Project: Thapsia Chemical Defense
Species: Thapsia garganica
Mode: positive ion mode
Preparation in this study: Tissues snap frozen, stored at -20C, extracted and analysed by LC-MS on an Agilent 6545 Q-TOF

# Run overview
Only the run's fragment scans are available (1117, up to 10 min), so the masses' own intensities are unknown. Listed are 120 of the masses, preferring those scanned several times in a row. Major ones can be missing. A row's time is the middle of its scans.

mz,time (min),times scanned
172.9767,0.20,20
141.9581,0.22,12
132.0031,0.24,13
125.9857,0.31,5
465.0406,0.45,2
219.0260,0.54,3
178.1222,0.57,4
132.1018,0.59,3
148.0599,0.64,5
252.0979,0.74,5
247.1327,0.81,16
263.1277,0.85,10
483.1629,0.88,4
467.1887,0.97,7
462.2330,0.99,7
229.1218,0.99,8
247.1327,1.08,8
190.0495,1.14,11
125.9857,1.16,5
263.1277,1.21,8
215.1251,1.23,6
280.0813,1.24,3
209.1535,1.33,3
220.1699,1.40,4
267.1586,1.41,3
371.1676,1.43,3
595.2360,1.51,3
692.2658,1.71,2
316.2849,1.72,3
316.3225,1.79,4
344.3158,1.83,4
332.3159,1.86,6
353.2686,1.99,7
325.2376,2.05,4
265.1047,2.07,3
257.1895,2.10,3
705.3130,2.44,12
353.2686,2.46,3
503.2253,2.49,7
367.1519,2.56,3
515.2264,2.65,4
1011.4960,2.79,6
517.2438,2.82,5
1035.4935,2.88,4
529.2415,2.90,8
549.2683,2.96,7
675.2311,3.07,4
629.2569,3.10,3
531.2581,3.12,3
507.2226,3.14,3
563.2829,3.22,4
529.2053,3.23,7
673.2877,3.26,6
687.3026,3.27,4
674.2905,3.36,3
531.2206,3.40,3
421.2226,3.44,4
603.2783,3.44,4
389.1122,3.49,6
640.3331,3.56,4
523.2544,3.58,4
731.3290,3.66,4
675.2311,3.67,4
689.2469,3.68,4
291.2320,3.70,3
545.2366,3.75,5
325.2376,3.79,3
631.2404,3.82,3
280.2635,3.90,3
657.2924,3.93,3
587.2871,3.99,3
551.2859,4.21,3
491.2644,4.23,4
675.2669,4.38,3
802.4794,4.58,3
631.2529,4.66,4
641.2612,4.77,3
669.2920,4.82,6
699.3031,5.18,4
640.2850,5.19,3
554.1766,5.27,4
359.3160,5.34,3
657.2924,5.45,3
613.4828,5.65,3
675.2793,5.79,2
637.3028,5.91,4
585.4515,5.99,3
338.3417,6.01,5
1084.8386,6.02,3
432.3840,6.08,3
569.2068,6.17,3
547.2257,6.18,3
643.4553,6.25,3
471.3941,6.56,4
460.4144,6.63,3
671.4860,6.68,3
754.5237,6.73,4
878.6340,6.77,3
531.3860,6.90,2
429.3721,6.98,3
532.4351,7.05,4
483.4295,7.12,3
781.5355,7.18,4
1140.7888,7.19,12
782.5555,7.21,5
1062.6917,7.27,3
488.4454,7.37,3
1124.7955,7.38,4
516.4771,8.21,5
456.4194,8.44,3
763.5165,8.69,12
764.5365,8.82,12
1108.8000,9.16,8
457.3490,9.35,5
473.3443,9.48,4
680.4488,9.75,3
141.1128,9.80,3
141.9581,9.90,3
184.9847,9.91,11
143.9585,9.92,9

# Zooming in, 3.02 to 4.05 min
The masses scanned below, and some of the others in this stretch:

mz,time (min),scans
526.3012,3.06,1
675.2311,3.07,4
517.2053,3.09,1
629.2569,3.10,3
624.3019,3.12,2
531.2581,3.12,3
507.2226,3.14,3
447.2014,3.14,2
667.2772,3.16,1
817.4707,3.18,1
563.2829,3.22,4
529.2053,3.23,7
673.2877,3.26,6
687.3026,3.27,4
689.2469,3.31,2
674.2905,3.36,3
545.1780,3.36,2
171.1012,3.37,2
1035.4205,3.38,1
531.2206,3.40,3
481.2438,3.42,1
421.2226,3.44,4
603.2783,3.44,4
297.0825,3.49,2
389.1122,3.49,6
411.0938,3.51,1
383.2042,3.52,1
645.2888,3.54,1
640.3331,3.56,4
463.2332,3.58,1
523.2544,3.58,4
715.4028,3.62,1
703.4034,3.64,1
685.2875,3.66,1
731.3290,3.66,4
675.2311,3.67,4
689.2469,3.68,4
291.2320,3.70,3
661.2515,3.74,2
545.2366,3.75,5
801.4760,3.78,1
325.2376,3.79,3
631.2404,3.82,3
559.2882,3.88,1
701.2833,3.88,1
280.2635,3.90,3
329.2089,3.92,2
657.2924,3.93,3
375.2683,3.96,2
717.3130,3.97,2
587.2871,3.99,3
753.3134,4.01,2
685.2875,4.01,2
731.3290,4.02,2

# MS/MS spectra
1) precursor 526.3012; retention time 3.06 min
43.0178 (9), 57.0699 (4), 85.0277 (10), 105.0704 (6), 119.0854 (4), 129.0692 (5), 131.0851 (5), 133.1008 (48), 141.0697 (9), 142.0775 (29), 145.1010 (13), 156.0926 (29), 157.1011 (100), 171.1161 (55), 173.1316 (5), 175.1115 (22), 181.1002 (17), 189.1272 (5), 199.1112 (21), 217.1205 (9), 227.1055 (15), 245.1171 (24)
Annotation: Ion C27H44NO9+, likely [M+NH4]+ of C27H40O9; structure open.
Peak assignments:
  245.1171 C15H17O3+
  227.1055 C15H15O2+
  217.1205 C14H17O2+
  199.1112 C14H15O+
  189.1272 C13H17O+
  181.1002 C14H13+
  175.1115 C12H15O+
  173.1316 C13H17+
  171.1161 C13H15+
  157.1011 C12H13+
  156.0926 C12H12+•
  145.1010 C11H13+
  142.0775 C11H10+•
  141.0697 C11H9+
  133.1008 C10H13+
  131.0851 C10H11+
  129.0692 C10H9+
  119.0854 C9H11+
  105.0704 C8H9+
  85.0277 C4H5O2+
  43.0178 C2H3O+

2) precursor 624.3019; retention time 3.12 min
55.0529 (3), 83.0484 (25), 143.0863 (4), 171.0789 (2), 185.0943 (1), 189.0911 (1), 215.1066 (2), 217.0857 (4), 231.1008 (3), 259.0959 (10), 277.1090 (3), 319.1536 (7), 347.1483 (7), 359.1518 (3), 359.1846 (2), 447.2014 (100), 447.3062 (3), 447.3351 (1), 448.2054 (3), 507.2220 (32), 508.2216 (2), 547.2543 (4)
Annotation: Ion C31H46NO12+, likely [M+NH4]+ of C31H42O12; structure open. Class: Carboxylic acids and derivatives.
Candidates for C31H42O12 [M+NH4]+, with the chance of each:
  CC=C(C)C(=O)OC1C(C)=C2C(C1OC(=O)C(C)=CC)C(C)(OC(C)=O)CC(OC(=O)CCC)C1(O)C2OC(=O)C1(C)O (19%)
  CC=C(C)C(=O)OC1C(C)=C2C(C1OC(=O)C=C(C)C)C(C)(OC(C)=O)CC(OC(=O)CCC)C1(O)C2OC(=O)C1(C)O (in silico) (6%)
  none of these (75%)
Peak assignments:
  507.2220 C26H35O10+
  447.2014 C24H31O8+
  347.1483 C19H23O6+
  319.1536 C18H23O5+
  259.0959 C15H15O4+
  83.0484 C5H7O+

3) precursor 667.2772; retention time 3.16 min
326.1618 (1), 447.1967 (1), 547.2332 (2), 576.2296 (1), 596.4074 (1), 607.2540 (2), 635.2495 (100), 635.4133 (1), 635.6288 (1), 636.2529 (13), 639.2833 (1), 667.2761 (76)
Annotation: Best ion formula, uncertain: C37H39N4O8+.
Peak assignments:
  667.2761 precursor
  635.2495 C36H35N4O7+ (CH4O lost)

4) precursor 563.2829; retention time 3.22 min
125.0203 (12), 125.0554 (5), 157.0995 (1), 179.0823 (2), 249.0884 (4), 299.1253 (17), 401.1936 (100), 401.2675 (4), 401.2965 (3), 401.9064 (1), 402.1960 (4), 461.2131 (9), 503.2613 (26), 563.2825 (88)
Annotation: Best ion formula, uncertain: C28H44NaO10+.
Peak assignments:
  563.2825 precursor
  401.1936 C21H30NaO6+
  125.0203 C4H6NaO3+

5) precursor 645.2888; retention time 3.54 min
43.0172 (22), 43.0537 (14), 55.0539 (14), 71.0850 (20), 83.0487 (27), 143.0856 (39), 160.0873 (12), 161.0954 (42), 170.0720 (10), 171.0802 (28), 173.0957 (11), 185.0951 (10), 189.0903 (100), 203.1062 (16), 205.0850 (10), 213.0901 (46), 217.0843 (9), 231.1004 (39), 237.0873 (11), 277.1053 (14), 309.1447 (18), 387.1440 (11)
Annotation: [M+Na]+ of C32H46O12; a weak lead is thapsigargicin, CC=C(C)C(=O)OC1C(C)=C2C(C1OC(=O)CCCCC)C(C)(OC(C)=O)CC(OC(=O)CCC)C1(O)C2OC(=O)C1(C)O or something close to it. Class: Carboxylic acids and derivatives. Another ion of the same compound would help confirm this.
Peak assignments:
  387.1440 C21H23O7+
  309.1447 C18H22NaO3+
  237.0873 C14H14NaO2+
  231.1004 C14H15O3+
  213.0901 C14H13O2+
  205.0850 C12H13O3+
  203.1062 C13H15O2+
  189.0903 C12H13O2+
  185.0951 C13H13O+
  173.0957 C12H13O+
  171.0802 C12H11O+
  170.0720 C12H10O+•
  161.0954 C11H13O+
  160.0873 C11H12O+•
  143.0856 C11H11+
  83.0487 C5H7O+
  71.0850 C5H11+
  55.0539 C4H7+
  43.0537 C3H7+
  43.0172 C2H3O+

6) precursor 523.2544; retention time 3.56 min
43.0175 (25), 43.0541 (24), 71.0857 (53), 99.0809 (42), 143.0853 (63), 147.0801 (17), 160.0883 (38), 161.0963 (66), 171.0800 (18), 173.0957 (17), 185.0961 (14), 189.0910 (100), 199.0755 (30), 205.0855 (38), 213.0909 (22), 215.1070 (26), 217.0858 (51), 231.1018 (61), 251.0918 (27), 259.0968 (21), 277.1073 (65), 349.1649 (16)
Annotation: Ion C27H39O10+, likely [M+H]+ of C27H38O10; structure open.
Peak assignments:
  349.1649 C19H25O6+
  277.1073 C15H17O5+
  259.0968 C15H15O4+
  251.0918 C13H15O5+
  231.1018 C14H15O3+
  217.0858 C13H13O3+
  215.1070 C14H15O2+
  213.0909 C14H13O2+
  205.0855 C12H13O3+
  199.0755 C13H11O2+
  189.0910 C12H13O2+
  185.0961 C13H13O+
  173.0957 C12H13O+
  171.0800 C12H11O+
  161.0963 C11H13O+
  160.0883 C11H12O+•
  147.0801 C10H11O+
  143.0853 C11H11+
  99.0809 C6H11O+
  71.0857 C5H11+
  43.0541 C3H7+
  43.0175 C2H3O+

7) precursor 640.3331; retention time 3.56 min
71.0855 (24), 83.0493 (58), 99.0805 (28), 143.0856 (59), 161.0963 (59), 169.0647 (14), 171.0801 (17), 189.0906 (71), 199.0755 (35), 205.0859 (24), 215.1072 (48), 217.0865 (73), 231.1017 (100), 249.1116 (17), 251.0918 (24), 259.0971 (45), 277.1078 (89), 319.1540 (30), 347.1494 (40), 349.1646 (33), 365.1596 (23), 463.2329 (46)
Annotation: Comes out with scan 5, and the two masses fit one molecule, C32H46O12, as [M+Na]+ there and [M+NH4]+ here. So this ion is probably C32H50NO12+.
Candidates for C32H46O12 [M+NH4]+, with the chance of each:
  thapsigargicin, CC=C(C)C(=O)OC1C(C)=C2C(C1OC(=O)CCCCC)C(C)(OC(C)=O)CC(OC(=O)CCC)C1(O)C2OC(=O)C1(C)O (43%)
  CC=C(C)C(=O)OC1C(C)=C2C(C1OC(=O)CCCC)C(C)(OC(C)=O)CC(OC(=O)C(C)CC)C1(O)C2OC(=O)C1(C)O (7%)
  none of these (50%)
Peak assignments:
  463.2329 C25H35O8+
  365.1596 C19H25O7+
  349.1646 C19H25O6+
  347.1494 C19H23O6+
  319.1540 C18H23O5+
  277.1078 C15H17O5+
  259.0971 C15H15O4+
  251.0918 C13H15O5+
  249.1116 C14H17O4+
  231.1017 C14H15O3+
  217.0865 C13H13O3+
  215.1072 C14H15O2+
  205.0859 C12H13O3+
  199.0755 C13H11O2+
  189.0906 C12H13O2+
  171.0801 C12H11O+
  169.0647 C12H9O+
  161.0963 C11H13O+
  143.0856 C11H11+
  99.0805 C6H11O+
  83.0493 C5H7O+
  71.0855 C5H11+

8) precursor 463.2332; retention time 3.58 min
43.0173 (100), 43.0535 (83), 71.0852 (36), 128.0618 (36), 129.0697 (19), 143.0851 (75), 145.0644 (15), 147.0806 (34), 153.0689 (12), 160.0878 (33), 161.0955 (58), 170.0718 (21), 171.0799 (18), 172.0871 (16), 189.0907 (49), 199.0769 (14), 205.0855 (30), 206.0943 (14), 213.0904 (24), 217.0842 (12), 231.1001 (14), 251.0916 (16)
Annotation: Best ion formula, uncertain: C25H35O8+. This scan alone may not settle the call.
Peak assignments:
  251.0916 C13H15O5+
  231.1001 C14H15O3+
  217.0842 C13H13O3+
  213.0904 C14H13O2+
  206.0943 C12H14O3+•
  205.0855 C12H13O3+
  189.0907 C12H13O2+
  172.0871 C12H12O+•
  171.0799 C12H11O+
  170.0718 C12H10O+•
  161.0955 C11H13O+
  160.0878 C11H12O+•
  153.0689 C12H9+
  147.0806 C10H11O+
  145.0644 C10H9O+
  143.0851 C11H11+
  129.0697 C10H9+
  128.0618 C10H8+•
  71.0852 C5H11+
  43.0535 C3H7+
  43.0173 C2H3O+

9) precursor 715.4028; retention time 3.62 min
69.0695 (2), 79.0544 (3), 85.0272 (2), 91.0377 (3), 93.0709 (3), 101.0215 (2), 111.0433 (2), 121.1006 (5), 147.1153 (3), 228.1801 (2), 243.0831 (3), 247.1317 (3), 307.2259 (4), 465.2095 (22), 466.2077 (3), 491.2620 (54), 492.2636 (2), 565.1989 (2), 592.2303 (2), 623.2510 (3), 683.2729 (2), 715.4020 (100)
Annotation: Ion C38H60NaO11+, likely [M+Na]+ of C38H60O11; structure open.
Peak assignments:
  715.4020 precursor
  307.2259 C19H31O3+
  247.1317 C15H19O3+
  243.0831 C9H16NaO6+
  147.1153 C11H15+
  121.1006 C9H13+
  91.0377 C3H7O3+
  79.0544 C6H7+

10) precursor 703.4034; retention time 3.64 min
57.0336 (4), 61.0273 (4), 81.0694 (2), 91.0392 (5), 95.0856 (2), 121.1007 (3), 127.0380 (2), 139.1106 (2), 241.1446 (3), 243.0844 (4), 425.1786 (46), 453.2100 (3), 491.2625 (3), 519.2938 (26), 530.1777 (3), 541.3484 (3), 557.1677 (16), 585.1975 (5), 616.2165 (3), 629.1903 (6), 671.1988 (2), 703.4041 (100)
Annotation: Best ion formula, uncertain: C37H60NaO11+.
Peak assignments:
  703.4041 precursor
  541.3484 C31H50NaO6+
  139.1106 C9H15O+
  127.0380 C6H7O3+
  121.1007 C9H13+
  95.0856 C7H11+
  91.0392 C3H7O3+
  81.0694 C6H9+
  61.0273 C2H5O2+
  57.0336 C3H5O+

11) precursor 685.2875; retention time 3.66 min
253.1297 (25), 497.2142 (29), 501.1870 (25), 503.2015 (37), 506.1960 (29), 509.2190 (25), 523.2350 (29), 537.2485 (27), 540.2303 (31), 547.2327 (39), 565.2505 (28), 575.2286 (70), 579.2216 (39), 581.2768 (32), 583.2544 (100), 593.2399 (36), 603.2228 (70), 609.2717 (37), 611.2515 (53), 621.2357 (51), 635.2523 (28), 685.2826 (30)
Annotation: Neutral losses: C6H10O5 to 523.2350. Formula: undetermined. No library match.

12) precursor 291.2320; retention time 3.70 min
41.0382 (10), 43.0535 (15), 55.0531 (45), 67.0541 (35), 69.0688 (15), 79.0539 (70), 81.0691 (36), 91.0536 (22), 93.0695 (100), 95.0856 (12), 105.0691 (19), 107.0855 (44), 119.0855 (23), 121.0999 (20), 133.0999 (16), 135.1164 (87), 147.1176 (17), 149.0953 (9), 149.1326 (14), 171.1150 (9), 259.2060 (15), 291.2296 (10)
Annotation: The ion is C19H31O2+.
Peak assignments:
  291.2296 precursor
  259.2060 C18H27O+ (CH4O lost)
  149.1326 C11H17+
  149.0953 C10H13O+
  135.1164 C10H15+
  133.0999 C10H13+
  121.0999 C9H13+
  119.0855 C9H11+
  107.0855 C8H11+
  105.0691 C8H9+
  95.0856 C7H11+
  93.0695 C7H9+
  91.0536 C7H7+
  81.0691 C6H9+
  79.0539 C6H7+
  69.0688 C5H9+
  67.0541 C5H7+
  55.0531 C4H7+
  43.0535 C3H7+
  41.0382 C3H5+

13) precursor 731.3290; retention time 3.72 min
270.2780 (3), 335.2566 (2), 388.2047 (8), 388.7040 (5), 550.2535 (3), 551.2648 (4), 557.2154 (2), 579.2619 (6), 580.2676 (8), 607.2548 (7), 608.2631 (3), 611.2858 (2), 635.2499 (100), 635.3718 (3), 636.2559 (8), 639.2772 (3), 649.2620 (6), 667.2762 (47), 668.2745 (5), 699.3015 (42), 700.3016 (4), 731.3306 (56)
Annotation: Ion C39H47N4O10+, likely [M+H]+ of C39H46N4O10; structure open.
Peak assignments:
  731.3306 precursor
  699.3015 C38H43N4O9+ (CH4O lost)
  667.2762 C37H39N4O8+
  649.2620 C37H37N4O7+
  635.2499 C36H35N4O7+

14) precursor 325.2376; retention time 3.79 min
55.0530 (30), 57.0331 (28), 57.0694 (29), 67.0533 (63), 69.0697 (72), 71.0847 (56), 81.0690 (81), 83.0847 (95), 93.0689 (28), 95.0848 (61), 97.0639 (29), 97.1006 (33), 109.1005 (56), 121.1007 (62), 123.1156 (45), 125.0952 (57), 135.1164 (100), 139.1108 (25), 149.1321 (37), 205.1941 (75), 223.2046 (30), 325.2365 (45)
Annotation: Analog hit: MG 16:1 | [M+H-H2O]+ | delta +13.9793 | +O -H2. Ion formula C19H33O4+. Most simply CH2 oxidized to a carbonyl, position undetermined. The scaffold is a hypothesis.
Peak assignments:
  325.2365 precursor
  149.1321 C11H17+
  139.1108 C9H15O+
  135.1164 C10H15+
  125.0952 C8H13O+
  123.1156 C9H15+
  121.1007 C9H13+
  109.1005 C8H13+
  97.1006 C7H13+
  97.0639 C6H9O+
  95.0848 C7H11+
  93.0689 C7H9+
  83.0847 C6H11+
  81.0690 C6H9+
  71.0847 C5H11+
  69.0697 C5H9+
  67.0533 C5H7+
  57.0694 C4H9+
  57.0331 C3H5O+
  55.0530 C4H7+

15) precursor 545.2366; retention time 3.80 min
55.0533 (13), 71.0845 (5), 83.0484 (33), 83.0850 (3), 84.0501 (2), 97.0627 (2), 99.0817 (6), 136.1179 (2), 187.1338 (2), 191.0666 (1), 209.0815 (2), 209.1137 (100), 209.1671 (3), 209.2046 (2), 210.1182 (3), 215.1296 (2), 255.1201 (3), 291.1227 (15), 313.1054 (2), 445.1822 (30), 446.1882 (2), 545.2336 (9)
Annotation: Likely Neohelmanthicin C, CC=C(C)C(=O)OC(c1cc(OC)c2c(c1)OCO2)C(C)OC(=O)C(C)(O)C(C)OC(=O)CCCCC (C27H38O10, [M+Na]+). Class: Benzodioxoles.
Candidates for C27H38O10 [M+Na]+, with the chance of each:
  Neohelmanthicin C, CC=C(C)C(=O)OC(c1cc(OC)c2c(c1)OCO2)C(C)OC(=O)C(C)(O)C(C)OC(=O)CCCCC (73%)
  none of these (27%)
Peak assignments:
  545.2336 precursor
  291.1227 C16H19O5+
  209.1137 C10H18NaO3+
  83.0484 C5H7O+
  71.0845 C5H11+
  55.0533 C4H7+

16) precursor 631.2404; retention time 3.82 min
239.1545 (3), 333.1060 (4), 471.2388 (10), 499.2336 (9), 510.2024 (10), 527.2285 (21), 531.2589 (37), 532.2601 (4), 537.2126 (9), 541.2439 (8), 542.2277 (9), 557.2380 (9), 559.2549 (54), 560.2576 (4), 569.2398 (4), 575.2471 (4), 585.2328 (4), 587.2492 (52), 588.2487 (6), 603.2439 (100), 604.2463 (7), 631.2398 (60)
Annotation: Neutral losses: CO to 603.2439, CO2 to 587.2492. Formula: undetermined. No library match.

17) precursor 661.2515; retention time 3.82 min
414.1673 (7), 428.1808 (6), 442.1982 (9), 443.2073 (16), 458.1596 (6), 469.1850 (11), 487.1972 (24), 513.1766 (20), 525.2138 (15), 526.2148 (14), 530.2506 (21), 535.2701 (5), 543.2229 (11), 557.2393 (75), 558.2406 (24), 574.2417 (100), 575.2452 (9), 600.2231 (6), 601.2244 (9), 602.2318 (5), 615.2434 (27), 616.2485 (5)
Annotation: Best ion formula, uncertain: C34H37N4O10+.
Candidates for C34H36N4O10 [M+H]+, with the chance of each:
  Cc1c2[nH]c(c1CCC(=O)O)C=c1[nH]c(c(C)c1CCC(=O)O)=CC1=C(O)C(C)(CC(=O)O)C(=CC3=NC(=C2)C(C)(CC(=O)O)C3=O)N1 (49%)
  none of these (51%)
Peak assignments:
  615.2434 C33H35N4O8+ (CH2O2 lost)
  601.2244 C32H33N4O8+ (C2H4O2 lost)
  530.2506 C32H36NO6+
  526.2148 C27H32N3O8+
  458.1596 C27H24NO6+
  428.1808 C22H26N3O6+

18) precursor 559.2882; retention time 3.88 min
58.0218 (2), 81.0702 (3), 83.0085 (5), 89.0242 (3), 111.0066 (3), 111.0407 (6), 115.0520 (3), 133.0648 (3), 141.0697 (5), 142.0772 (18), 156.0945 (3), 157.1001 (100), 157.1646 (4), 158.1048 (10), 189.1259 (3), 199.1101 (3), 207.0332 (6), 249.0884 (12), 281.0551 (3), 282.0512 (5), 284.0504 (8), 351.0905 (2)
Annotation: Small ions: 157.1001 C12H13+, 141.0697 C11H9+. Formula: undetermined. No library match.

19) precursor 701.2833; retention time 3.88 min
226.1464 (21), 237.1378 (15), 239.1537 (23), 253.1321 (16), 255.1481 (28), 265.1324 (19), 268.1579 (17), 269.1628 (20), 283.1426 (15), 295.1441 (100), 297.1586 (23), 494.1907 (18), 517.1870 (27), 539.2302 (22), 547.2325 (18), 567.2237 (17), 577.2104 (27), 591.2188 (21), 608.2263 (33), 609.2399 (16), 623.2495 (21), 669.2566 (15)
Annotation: Neutral losses: CH4O to 669.2566, C6H10O5 to 539.2302. Formula: undetermined. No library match.

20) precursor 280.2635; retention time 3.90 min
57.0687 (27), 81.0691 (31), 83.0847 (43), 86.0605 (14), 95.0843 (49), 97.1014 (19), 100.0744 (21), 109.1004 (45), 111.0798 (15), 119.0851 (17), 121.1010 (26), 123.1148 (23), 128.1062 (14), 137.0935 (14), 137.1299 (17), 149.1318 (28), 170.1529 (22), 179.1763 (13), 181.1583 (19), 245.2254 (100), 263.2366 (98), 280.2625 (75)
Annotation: A weak lead: FA 18:2 amide, C18H33NO, [M+H]+.
Peak assignments:
  280.2625 precursor
  263.2366 C18H31O+ (NH3 lost)
  245.2254 C18H29+ (H2O + NH3 lost)
  181.1583 C12H21O+ (C6H13N lost)
  170.1529 C10H20NO+
  149.1318 C11H17+
  128.1062 C7H14NO+
  121.1010 C9H13+
  119.0851 C9H11+
  111.0798 C7H11O+
  109.1004 C8H13+
  100.0744 C5H10NO+
  97.1014 C7H13+
  95.0843 C7H11+
  86.0605 C4H8NO+
  83.0847 C6H11+
  81.0691 C6H9+
  57.0687 C4H9+

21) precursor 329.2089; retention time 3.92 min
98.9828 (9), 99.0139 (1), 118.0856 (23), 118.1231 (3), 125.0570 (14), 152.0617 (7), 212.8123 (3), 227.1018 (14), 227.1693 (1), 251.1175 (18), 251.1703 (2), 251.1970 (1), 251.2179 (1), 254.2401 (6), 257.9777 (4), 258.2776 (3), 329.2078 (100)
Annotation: The ion is C19H30NaO3+. Another ion of the same compound would help confirm this.

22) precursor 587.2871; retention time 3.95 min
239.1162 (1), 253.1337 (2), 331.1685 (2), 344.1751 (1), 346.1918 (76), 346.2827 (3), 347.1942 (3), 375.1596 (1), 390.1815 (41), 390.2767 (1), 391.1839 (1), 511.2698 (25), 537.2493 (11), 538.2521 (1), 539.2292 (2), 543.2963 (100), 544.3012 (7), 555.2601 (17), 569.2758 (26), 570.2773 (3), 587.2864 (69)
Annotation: Ion C33H39N4O6+, likely [M+H]+ of C33H38N4O6; structure open.
Peak assignments:
  587.2864 precursor
  569.2758 C33H37N4O5+ (H2O lost)
  555.2601 C32H35N4O5+ (CH4O lost)
  543.2963 C32H39N4O4+ (CO2 lost)
  537.2493 C32H33N4O4+
  511.2698 C31H35N4O3+ (C2H4O3 lost)

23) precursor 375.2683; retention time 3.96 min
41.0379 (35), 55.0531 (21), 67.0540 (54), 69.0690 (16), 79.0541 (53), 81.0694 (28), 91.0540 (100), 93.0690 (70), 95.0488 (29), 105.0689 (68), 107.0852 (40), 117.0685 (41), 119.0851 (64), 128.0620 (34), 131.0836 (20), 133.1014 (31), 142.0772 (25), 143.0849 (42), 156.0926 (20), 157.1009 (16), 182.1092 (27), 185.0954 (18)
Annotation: Best ion formula, uncertain: C27H35O+. This scan alone may not settle the call.
Candidates, with the chance of each:
  3-hydroxy-10'-apo-alpha-carotenal, CC(C=CC=O)=CC=CC=C(C)C=CC=C(C)C=CC1C(C)=CC(O)CC1(C)C as [M+H-H2O]+ (8%)
  CC(C=CC=O)=CC=CC=C(C)C=CC=C(C)C=CC1C(C)=CC=CC1(C)C as [M+H]+ (in silico) (5%)
  none of these (87%)
Peak assignments:
  185.0954 C13H13O+
  182.1092 C14H14+•
  157.1009 C12H13+
  156.0926 C12H12+•
  143.0849 C11H11+
  142.0772 C11H10+•
  133.1014 C10H13+
  128.0620 C10H8+•
  119.0851 C9H11+
  117.0685 C9H9+
  107.0852 C8H11+
  105.0689 C8H9+
  95.0488 C6H7O+
  93.0690 C7H9+
  91.0540 C7H7+
  81.0694 C6H9+
  79.0541 C6H7+
  69.0690 C5H9+
  67.0540 C5H7+
  55.0531 C4H7+
  41.0379 C3H5+

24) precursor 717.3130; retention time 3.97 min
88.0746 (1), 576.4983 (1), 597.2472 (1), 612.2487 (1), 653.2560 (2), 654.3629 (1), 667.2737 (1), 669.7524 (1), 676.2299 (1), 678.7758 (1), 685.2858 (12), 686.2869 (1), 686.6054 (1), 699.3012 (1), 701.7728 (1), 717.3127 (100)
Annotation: Best ion formula, uncertain: C38H45N4O10+.
Candidates for C38H44N4O10 [M+H]+, with the chance of each:
  COC(=O)CCc1c(CC(=O)OC)c2cc3nc(cc4nc(cc5[nH]c(cc1[nH]2)c(CCC(=O)OC)c5CC(=O)OC)C(C)(O)C4(C)O)C(C)=C3C (24%)
  COC(=O)CCc1c(CC(=O)OC)c2cc3nc(cc4[nH]c(cc5nc(cc1[nH]2)C(O)(CCC(=O)OC)C5(O)CC(=O)OC)c(C)c4C)C(C)=C3C (10%)
  C=CC1=C(C)C(=CC2=NC(=C3c4[nH]c(Cc5[nH]c(C=O)c(C)c5CCO)c(C)c4C(=O)C3C(=O)OC)C(CCC(=O)OCC(O)CO)C2C)NC1=O (in silico) (3%)
  none of these (63%)
Peak assignments:
  717.3127 precursor
  699.3012 C38H43N4O9+ (H2O lost)
  685.2858 C37H41N4O9+ (CH4O lost)
  667.2737 C37H39N4O8+
  653.2560 C36H37N4O8+
  612.2487 C31H38N3O10+
  88.0746 C4H10NO+

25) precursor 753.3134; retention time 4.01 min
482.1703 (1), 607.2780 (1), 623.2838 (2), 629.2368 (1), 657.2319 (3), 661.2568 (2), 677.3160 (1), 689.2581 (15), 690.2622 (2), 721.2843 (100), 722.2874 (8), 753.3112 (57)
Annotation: Ion C39H46N4NaO10+, likely [M+Na]+ of C39H46N4O10; structure open. Another ion of the same compound would help confirm this.
Peak assignments:
  753.3112 precursor
  721.2843 C38H42N4NaO9+ (CH4O lost)

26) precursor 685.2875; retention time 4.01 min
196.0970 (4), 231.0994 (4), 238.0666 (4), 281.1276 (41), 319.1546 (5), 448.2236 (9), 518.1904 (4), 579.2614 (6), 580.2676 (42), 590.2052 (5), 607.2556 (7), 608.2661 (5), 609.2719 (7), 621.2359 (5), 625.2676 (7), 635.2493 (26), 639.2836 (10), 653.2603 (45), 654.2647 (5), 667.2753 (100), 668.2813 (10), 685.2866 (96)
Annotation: Ion C37H41N4O9+, likely [M+H]+ of C37H40N4O9; structure open. Class: Tetrapyrroles and derivatives.
Peak assignments:
  685.2866 precursor
  667.2753 C37H39N4O8+ (H2O lost)
  653.2603 C36H37N4O8+ (CH4O lost)
  639.2836 C36H39N4O7+ (CH2O2 lost)
  635.2493 C36H35N4O7+
  625.2676 C35H37N4O7+ (C2H4O2 lost)
  621.2359 C35H33N4O7+
  609.2719 C35H37N4O6+ (C2H4O3 lost)
  607.2556 C35H35N4O6+ (C2H6O3 lost)
  579.2614 C34H35N4O5+
  518.1904 C28H28N3O7+
  281.1276 C17H17N2O2+
  238.0666 C6H12N3O7+
  196.0970 C10H14NO3+

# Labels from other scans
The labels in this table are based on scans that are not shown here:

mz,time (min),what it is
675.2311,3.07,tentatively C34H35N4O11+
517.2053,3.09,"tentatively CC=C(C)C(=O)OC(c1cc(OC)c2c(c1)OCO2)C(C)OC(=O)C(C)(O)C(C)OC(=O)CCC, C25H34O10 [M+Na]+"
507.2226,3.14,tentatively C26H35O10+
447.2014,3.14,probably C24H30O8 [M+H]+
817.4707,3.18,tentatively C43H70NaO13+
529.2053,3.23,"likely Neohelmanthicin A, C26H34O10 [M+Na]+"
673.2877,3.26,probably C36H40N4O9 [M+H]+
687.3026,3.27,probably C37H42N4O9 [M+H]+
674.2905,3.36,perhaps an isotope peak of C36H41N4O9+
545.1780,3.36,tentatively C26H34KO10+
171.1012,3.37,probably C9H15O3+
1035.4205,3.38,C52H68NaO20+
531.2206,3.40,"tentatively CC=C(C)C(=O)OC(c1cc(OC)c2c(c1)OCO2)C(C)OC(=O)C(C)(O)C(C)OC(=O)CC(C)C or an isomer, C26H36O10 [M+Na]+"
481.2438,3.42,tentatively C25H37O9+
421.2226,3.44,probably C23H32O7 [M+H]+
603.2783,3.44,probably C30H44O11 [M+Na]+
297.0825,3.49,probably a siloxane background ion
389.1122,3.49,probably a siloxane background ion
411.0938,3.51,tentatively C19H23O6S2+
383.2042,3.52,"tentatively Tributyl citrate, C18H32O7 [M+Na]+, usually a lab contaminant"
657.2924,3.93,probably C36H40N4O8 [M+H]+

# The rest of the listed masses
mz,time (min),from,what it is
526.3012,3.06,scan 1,probably C27H40O9 [M+NH4]+
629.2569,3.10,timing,probably [M+Na]+ of the molecule that gives 624.3019 (C31H42O12)
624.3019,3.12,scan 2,probably C31H42O12 [M+NH4]+
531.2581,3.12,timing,probably [M+Na]+ of the molecule that gives 526.3012 (C27H40O9)
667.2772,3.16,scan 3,tentatively C37H39N4O8+
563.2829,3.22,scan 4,tentatively C28H44NaO10+
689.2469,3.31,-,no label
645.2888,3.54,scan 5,"tentatively thapsigargicin or an isomer, C32H46O12 [M+Na]+"
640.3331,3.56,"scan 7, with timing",probably [M+NH4]+ of the molecule that gives 645.2888 (tentatively thapsigargicin or an isomer)
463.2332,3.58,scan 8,tentatively C25H35O8+
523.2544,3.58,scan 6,probably C27H38O10 [M+H]+
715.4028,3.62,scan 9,probably C38H60O11 [M+Na]+
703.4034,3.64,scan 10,tentatively C37H60NaO11+
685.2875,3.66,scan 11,no label
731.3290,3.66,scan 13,probably C39H46N4O10 [M+H]+
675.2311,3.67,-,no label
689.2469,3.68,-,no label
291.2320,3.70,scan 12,C19H31O2+
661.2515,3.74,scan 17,tentatively C34H37N4O10+
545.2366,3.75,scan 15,"likely Neohelmanthicin C, C27H38O10 [M+Na]+"
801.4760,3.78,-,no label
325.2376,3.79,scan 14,C19H33O4+
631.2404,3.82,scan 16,no label
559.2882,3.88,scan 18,no label
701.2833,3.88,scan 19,no label
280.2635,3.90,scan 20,"tentatively FA 18:2 amide, C18H33NO [M+H]+"
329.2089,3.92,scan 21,probably C19H30NaO3+
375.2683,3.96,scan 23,tentatively C27H35O+
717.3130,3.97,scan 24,tentatively C38H45N4O10+
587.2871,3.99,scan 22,probably C33H38N4O6 [M+H]+
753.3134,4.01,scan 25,probably C39H46N4O10 [M+Na]+
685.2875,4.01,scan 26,probably C37H40N4O9 [M+H]+
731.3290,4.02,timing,probably [M+H]+ of the molecule that gives 753.3134 (C39H46N4O10)

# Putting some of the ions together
- At 3.06 min, 2 masses probably come from one molecule, C27H40O9: 526.3012 [M+NH4]+ and 531.2581 [M+Na]+.
- At 3.12 min, 2 masses probably come from one molecule, C31H42O12: 624.3019 [M+NH4]+ and 629.2569 [M+Na]+.
- At 3.54 min, 2 masses probably come from one molecule, tentatively thapsigargicin or an isomer (C32H46O12): 645.2888 [M+Na]+ and 640.3331 [M+NH4]+.
- At 4.01 min, 2 masses probably come from one molecule, C39H46N4O10: 753.3134 [M+Na]+ and 731.3290 [M+H]+.